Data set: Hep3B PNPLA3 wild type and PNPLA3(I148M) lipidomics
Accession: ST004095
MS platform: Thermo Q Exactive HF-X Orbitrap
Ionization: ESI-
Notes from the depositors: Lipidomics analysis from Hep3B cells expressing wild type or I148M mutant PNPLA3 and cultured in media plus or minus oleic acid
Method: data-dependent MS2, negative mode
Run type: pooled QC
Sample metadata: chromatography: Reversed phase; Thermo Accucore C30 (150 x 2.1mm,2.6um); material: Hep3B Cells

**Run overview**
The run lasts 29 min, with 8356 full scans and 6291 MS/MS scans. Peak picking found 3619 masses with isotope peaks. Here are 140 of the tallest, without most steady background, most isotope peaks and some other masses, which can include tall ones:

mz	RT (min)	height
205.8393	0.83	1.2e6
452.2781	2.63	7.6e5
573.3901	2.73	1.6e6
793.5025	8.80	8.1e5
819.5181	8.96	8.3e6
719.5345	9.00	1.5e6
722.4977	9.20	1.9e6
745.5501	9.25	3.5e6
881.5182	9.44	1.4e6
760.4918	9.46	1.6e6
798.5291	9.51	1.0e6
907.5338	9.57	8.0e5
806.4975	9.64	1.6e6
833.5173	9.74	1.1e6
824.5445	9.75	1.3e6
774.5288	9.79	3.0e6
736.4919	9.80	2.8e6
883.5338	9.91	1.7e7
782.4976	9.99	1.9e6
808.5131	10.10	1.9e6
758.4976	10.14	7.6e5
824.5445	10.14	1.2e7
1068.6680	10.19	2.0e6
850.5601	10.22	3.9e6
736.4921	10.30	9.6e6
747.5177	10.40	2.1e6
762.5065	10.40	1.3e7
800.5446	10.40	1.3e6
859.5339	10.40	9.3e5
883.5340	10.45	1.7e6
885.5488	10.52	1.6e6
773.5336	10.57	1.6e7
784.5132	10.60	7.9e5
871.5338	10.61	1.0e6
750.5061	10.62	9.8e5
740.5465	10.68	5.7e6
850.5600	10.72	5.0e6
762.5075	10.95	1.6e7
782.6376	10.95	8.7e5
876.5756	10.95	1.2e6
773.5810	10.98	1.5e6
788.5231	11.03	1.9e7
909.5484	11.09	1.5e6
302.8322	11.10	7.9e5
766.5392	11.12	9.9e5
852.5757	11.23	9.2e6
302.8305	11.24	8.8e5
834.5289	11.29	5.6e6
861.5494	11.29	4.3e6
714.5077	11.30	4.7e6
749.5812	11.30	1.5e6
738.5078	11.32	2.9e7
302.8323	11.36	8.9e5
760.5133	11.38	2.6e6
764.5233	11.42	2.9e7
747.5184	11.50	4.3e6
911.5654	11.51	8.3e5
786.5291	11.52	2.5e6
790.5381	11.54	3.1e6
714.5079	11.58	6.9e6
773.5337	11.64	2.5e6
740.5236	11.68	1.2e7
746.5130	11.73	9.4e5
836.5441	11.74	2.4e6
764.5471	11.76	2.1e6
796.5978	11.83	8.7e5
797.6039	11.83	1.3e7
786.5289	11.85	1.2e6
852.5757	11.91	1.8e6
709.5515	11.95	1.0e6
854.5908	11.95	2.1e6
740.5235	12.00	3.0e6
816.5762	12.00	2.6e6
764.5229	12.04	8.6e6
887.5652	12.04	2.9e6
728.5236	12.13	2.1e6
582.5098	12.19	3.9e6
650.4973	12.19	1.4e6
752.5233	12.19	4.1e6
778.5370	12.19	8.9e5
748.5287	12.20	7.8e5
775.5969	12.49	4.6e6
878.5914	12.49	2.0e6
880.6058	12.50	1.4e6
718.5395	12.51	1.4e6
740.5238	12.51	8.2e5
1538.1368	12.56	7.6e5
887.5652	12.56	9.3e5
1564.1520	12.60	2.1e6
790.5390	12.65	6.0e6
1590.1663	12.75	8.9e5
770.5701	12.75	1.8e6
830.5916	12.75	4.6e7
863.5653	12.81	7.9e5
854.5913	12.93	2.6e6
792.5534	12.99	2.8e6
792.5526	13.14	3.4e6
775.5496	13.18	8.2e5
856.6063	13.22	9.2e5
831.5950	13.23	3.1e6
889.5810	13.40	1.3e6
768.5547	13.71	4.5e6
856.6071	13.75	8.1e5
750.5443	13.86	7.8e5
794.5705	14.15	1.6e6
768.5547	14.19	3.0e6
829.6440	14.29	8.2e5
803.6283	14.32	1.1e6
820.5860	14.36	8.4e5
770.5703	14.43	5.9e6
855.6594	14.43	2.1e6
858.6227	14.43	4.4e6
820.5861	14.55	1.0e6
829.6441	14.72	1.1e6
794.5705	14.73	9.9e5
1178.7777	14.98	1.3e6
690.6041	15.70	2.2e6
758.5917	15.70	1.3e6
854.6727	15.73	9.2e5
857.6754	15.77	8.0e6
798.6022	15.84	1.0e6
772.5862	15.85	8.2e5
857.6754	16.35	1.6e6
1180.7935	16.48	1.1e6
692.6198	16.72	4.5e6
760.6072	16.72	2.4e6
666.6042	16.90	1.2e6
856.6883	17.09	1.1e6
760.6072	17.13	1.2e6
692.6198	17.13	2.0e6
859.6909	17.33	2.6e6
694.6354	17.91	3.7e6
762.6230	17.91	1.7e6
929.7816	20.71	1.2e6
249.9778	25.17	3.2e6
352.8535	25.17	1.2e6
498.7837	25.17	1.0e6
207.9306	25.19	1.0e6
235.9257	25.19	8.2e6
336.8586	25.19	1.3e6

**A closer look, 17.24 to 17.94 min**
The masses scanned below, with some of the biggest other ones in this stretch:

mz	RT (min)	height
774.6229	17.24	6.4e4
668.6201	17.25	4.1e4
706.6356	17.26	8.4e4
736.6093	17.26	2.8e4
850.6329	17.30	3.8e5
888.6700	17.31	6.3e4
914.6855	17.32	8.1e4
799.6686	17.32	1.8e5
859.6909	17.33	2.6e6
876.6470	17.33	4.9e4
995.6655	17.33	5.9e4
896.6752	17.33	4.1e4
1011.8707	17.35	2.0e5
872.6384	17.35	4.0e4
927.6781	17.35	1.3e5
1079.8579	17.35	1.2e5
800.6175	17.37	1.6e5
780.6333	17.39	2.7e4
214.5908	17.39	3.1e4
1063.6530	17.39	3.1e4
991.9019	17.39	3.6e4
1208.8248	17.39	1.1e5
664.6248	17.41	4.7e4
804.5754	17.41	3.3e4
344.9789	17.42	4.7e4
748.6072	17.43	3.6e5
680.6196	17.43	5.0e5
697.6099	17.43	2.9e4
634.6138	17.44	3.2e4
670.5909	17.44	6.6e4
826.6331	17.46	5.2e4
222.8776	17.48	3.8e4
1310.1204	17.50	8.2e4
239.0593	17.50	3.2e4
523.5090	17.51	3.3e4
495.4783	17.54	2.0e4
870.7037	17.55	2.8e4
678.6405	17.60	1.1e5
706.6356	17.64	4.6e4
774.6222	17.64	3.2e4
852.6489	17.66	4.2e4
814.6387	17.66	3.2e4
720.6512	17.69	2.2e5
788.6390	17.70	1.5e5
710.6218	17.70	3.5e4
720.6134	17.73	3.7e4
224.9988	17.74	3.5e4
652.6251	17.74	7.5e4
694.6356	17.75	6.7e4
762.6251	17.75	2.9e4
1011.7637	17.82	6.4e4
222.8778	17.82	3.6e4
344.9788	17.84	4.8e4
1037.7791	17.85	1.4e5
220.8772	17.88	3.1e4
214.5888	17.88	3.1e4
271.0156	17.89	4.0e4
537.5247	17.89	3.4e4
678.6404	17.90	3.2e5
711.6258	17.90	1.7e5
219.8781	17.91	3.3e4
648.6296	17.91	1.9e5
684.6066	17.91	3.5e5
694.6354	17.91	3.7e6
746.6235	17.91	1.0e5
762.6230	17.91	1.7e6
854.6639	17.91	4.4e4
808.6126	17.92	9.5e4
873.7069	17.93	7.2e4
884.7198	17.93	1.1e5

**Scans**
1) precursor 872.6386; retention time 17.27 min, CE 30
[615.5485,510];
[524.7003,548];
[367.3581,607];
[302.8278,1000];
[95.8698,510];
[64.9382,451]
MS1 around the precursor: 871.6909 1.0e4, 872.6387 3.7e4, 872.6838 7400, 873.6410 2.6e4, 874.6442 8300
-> Tentative composition C48H91NO10P-. Some main peaks are unassigned, so the spectrum may be mixed.

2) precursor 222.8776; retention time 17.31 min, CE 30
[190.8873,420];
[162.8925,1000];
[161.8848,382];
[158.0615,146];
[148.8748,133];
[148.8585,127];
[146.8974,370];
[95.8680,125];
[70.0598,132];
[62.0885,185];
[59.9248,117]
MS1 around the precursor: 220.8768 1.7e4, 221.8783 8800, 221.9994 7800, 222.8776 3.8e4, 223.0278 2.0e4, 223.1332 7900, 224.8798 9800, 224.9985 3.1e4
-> Likely inorganic or metal-containing ion. (p = 0.80)

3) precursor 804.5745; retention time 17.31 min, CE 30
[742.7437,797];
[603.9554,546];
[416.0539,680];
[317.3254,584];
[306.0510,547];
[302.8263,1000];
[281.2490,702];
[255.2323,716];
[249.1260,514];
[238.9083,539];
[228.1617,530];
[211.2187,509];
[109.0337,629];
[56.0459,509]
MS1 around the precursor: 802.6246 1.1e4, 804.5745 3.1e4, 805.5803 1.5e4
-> Tentative composition C43H83NO10P-. Some main peaks are unassigned, so the spectrum may be mixed.

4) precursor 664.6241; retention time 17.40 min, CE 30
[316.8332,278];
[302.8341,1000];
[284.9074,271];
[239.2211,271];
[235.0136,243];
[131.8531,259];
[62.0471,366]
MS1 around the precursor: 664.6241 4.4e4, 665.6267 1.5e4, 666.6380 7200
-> Likely inorganic or metal-containing ion. (p = 0.65)

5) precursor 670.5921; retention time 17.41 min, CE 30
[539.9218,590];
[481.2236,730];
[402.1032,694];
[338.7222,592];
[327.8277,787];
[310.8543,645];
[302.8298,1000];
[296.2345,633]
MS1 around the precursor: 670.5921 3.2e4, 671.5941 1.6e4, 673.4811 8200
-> Likely inorganic or metal-containing ion. (p = 0.65)

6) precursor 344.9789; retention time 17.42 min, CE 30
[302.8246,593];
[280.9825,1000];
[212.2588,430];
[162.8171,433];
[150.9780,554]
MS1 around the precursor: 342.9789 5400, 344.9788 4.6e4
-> Likely inorganic or metal-containing ion. (p = 0.65)

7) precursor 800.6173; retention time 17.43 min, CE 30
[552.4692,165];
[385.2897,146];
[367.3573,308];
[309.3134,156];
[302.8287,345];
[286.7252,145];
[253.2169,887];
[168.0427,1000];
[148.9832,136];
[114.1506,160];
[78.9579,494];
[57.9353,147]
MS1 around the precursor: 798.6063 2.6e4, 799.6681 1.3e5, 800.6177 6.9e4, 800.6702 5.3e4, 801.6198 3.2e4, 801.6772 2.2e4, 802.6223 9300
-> A weak lead: PE 40:1, C45H88NO8P, [M-H]-. (p = 0.60).
Peaks:
- 168.0427: C4H11NO4P-
- 253.2169: C16H29O2-
- 367.3573: C24H47O2-
- 385.2897: C29H37-

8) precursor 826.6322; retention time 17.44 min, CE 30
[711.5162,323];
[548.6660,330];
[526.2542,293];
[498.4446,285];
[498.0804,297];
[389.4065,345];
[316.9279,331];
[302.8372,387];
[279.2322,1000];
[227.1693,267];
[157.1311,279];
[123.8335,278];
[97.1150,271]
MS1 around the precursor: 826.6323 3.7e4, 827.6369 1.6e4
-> Tentative composition C47H89NO8P-.

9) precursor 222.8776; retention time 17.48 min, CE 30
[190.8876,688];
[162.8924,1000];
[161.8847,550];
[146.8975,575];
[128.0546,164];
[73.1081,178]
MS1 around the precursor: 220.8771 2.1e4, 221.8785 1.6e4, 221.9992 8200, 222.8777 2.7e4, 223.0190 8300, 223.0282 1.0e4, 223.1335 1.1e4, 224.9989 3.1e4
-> Likely inorganic or metal-containing ion. (p = 0.80) The spectrum may be mixed.

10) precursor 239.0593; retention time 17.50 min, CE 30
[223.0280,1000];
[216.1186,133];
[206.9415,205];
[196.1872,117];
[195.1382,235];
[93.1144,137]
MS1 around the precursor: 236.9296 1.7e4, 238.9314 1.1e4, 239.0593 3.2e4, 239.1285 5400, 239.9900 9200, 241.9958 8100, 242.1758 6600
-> Candidate ion formulas, none certain: C8H15O6S- 0.10. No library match.

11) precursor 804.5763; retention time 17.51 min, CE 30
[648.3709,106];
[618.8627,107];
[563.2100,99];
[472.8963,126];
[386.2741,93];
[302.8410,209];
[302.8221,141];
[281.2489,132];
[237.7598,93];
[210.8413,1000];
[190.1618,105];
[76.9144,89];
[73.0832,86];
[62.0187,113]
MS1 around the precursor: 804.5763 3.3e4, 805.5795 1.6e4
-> Composition C43H83NO10P-; not identified further. Some main peaks are unassigned, so the spectrum may be mixed.

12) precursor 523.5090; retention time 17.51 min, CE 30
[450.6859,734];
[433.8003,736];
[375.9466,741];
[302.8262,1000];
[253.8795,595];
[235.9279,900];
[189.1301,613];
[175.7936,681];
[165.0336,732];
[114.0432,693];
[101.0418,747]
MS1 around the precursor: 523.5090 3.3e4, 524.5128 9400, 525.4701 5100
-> Likely inorganic or metal-containing ion. (p = 0.65)

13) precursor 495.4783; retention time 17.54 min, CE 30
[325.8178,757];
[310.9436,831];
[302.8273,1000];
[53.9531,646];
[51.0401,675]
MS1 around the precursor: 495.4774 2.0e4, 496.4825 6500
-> Tentative composition C32H63O3-. Some main peaks are unassigned, so the spectrum may be mixed.

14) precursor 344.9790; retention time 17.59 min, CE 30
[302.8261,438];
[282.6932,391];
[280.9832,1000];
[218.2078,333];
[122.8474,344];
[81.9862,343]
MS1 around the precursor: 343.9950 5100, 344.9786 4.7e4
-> Likely inorganic or metal-containing ion. (p = 0.65)

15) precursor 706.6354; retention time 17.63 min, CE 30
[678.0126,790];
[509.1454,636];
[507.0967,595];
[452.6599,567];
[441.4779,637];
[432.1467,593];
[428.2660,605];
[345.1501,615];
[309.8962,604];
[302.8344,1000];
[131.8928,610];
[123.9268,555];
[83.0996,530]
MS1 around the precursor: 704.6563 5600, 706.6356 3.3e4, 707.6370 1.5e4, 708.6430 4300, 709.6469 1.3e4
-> Tentative composition C44H84NO5-. Some main peaks are unassigned, so the spectrum may be mixed.

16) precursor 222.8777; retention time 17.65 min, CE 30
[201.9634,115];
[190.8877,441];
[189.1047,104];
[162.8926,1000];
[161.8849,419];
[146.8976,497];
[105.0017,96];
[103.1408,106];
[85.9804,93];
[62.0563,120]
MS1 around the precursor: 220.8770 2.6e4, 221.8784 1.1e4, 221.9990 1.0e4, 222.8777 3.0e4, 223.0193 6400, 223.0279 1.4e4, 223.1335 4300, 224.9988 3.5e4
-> Likely inorganic or metal-containing ion. (p = 0.80)

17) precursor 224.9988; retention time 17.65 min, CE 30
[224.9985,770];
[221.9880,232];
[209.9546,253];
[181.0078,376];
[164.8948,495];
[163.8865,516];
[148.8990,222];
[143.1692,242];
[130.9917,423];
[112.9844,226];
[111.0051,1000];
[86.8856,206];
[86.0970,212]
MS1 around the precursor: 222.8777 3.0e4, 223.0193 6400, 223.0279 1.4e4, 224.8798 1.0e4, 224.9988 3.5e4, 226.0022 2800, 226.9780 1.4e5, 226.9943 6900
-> Losses from the precursor: CO2 to 181.0078. No formula scored well. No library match.

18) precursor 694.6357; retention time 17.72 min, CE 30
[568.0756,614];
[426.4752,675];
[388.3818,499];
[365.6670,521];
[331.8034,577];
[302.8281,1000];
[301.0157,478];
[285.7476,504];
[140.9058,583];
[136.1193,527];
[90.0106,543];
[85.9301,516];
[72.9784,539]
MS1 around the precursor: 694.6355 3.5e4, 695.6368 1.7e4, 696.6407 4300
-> Composition C43H84NO5-; not identified further. This scan alone may not settle the call. Some main peaks are unassigned, so the spectrum may be mixed.

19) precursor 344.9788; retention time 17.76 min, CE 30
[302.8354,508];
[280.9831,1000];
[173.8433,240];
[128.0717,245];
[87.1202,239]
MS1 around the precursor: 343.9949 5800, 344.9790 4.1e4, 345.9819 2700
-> Likely inorganic or metal-containing ion. (p = 0.65)

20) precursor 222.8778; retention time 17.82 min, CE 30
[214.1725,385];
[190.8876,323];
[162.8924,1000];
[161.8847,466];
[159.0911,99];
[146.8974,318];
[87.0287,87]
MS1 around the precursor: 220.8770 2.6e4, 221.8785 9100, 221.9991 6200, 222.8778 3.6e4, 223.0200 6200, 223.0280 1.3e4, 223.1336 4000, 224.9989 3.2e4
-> Likely inorganic or metal-containing ion. (p = 0.80)

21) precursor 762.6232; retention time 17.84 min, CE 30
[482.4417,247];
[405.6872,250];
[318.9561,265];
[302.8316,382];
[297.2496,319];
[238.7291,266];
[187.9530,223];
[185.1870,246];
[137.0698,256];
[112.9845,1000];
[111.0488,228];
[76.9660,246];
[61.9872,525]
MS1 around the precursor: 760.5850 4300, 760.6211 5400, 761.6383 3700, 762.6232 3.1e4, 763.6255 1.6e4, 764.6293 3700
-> Composition C44H85NNaO7-; not identified further. This ion alone may not settle the call. Some main peaks are unassigned, so the spectrum may be mixed.

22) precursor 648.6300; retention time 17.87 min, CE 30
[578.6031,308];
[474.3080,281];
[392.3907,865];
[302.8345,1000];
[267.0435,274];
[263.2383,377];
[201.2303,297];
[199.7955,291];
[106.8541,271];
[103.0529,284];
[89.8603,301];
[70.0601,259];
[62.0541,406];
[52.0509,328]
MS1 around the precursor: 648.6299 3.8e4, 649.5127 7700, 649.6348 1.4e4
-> Tentative composition C42H82NO3-. Some main peaks are unassigned, so the spectrum may be mixed.

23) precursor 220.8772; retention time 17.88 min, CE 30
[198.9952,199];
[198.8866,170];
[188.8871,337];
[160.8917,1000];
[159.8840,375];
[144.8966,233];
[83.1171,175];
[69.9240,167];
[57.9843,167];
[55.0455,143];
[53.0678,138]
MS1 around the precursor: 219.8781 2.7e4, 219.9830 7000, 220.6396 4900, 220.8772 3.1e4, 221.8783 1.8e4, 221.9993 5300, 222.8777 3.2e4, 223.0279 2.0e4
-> Likely inorganic or metal-containing ion. (p = 0.80)

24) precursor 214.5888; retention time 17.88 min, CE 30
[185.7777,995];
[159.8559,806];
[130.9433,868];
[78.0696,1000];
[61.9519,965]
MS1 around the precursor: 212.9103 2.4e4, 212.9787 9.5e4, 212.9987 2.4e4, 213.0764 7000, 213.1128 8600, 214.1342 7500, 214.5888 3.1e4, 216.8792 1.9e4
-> Likely inorganic or metal-containing ion. (p = 0.65)

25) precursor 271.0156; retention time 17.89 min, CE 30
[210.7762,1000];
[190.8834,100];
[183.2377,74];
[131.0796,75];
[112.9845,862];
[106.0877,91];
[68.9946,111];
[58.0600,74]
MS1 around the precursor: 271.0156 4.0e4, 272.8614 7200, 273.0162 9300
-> Likely inorganic or metal-containing ion. (p = 0.65)

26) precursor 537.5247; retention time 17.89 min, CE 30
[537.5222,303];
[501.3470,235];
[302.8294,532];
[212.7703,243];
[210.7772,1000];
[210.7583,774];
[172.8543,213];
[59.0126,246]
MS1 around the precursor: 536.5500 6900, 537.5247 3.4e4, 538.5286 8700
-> Likely inorganic or metal-containing ion. (p = 0.65)

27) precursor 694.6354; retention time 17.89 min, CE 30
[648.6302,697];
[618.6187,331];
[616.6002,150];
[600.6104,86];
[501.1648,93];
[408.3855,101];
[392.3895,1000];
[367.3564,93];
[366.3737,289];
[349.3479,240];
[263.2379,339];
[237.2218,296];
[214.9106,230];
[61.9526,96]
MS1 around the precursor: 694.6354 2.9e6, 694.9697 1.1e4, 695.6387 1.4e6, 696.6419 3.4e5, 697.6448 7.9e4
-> Elutes with scan 22, and together they fit one molecule, C42H83NO3, as [M-H]- there and [M+HCOO]- here. So this ion is probably C43H84NO5-.
Peaks:
- 237.2218: C16H29O-
- 263.2379: C18H31O-
- 349.3479: C24H45O-
- 366.3737: C24H48NO-
- 392.3895: C26H50NO-
- 618.6187: C41H80NO2-
- 648.6302: C42H82NO3-

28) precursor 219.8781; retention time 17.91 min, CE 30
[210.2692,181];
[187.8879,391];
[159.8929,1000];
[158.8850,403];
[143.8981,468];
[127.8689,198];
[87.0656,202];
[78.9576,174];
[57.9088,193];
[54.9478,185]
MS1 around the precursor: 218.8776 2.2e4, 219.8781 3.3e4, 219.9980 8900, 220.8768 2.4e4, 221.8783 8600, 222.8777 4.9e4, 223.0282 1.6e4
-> Likely inorganic or metal-containing ion. (p = 0.80)

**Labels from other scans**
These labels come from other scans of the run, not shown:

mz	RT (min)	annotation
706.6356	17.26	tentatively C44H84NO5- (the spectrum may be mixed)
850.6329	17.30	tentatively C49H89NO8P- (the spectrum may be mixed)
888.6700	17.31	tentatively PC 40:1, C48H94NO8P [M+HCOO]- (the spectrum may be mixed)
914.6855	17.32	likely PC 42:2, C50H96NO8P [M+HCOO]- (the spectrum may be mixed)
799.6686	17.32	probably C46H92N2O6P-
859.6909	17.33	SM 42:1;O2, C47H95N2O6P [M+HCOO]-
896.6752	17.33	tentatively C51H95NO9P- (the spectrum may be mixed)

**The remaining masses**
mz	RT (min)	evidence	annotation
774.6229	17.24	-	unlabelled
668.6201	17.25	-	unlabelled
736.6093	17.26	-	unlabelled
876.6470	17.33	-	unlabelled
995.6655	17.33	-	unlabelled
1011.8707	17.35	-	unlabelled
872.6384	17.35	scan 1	tentatively C48H91NO10P- (the spectrum may be mixed)
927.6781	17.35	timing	probably [M+HCOO+HCOONa]- of the molecule that gives 859.6909 (SM 42:1;O2)
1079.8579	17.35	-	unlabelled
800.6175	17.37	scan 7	tentatively PE 40:1, C45H88NO8P [M-H]-
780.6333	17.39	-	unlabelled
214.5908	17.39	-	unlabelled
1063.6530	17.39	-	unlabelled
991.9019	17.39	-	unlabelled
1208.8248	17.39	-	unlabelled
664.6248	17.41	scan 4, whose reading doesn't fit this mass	unlabelled
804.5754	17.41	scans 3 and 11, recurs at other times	tentatively C43H83NO10P- (the spectrum may be mixed) (perhaps background, or a peak's tail)
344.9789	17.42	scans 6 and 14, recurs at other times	probably an inorganic or metal-containing ion (perhaps background, or a peak's tail)
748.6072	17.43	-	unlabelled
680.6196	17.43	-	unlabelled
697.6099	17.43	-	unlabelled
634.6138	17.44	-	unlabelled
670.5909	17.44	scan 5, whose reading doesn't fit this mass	unlabelled
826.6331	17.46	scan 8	tentatively C47H89NO8P-
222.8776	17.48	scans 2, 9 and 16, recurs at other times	probably an inorganic or metal-containing ion (perhaps background, or a peak's tail)
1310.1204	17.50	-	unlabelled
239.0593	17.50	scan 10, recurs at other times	unlabelled (perhaps background, or a peak's tail)
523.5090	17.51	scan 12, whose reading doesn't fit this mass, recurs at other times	unlabelled (perhaps background, or a peak's tail)
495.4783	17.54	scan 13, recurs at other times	tentatively C32H63O3- (the spectrum may be mixed) (perhaps background, or a peak's tail)
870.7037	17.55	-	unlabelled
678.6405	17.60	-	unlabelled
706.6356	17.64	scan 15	tentatively C44H84NO5- (the spectrum may be mixed)
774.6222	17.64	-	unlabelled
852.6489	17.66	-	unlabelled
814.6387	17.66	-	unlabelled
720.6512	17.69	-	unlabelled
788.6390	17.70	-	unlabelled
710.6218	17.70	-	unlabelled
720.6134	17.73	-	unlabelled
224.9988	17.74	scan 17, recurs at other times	unlabelled (perhaps background, or a peak's tail)
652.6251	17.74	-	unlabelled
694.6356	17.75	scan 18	probably C43H84NO5- (the spectrum may be mixed)
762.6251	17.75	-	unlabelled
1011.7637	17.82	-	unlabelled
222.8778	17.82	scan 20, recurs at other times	probably an inorganic or metal-containing ion (perhaps background, or a peak's tail)
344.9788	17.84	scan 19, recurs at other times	probably an inorganic or metal-containing ion (perhaps background, or a peak's tail)
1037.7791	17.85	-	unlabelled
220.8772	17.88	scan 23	probably an inorganic or metal-containing ion
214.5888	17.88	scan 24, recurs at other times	probably an inorganic or metal-containing ion (perhaps background, or a peak's tail)
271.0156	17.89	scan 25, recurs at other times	probably an inorganic or metal-containing ion (perhaps background, or a peak's tail)
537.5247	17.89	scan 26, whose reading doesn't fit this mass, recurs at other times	unlabelled (perhaps background, or a peak's tail)
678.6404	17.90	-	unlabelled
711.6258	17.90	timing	probably [M+NO3]- of the molecule that gives 694.6354 (C42H83NO3)
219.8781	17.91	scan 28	probably an inorganic or metal-containing ion
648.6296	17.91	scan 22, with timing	probably [M-H]- of the molecule that gives 694.6354 (C42H83NO3)
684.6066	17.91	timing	probably [M+Cl]- of the molecule that gives 694.6354 (C42H83NO3)
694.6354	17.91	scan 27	C43H84NO5-, which with 648.6296, 684.6066, 711.6258 and 762.6230 fits [M+HCOO]- of C42H83NO3
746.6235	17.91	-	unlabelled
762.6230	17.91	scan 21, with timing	probably [M+HCOO+HCOONa]- of the molecule that gives 694.6354 (C42H83NO3)
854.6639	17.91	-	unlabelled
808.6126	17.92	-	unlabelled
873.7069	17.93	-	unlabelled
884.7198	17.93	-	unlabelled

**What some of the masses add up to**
- At 17.33 min, 2 masses probably come from one molecule, SM 42:1;O2 (C47H95N2O6P): 859.6909 [M+HCOO]- and 927.6781 [M+HCOO+HCOONa]-.
- At 17.91 min, 5 masses probably come from one molecule, C42H83NO3: 694.6354 [M+HCOO]-, 648.6296 [M-H]-, 684.6066 [M+Cl]-, 711.6258 [M+NO3]- and 762.6230 [M+HCOO+HCOONa]-.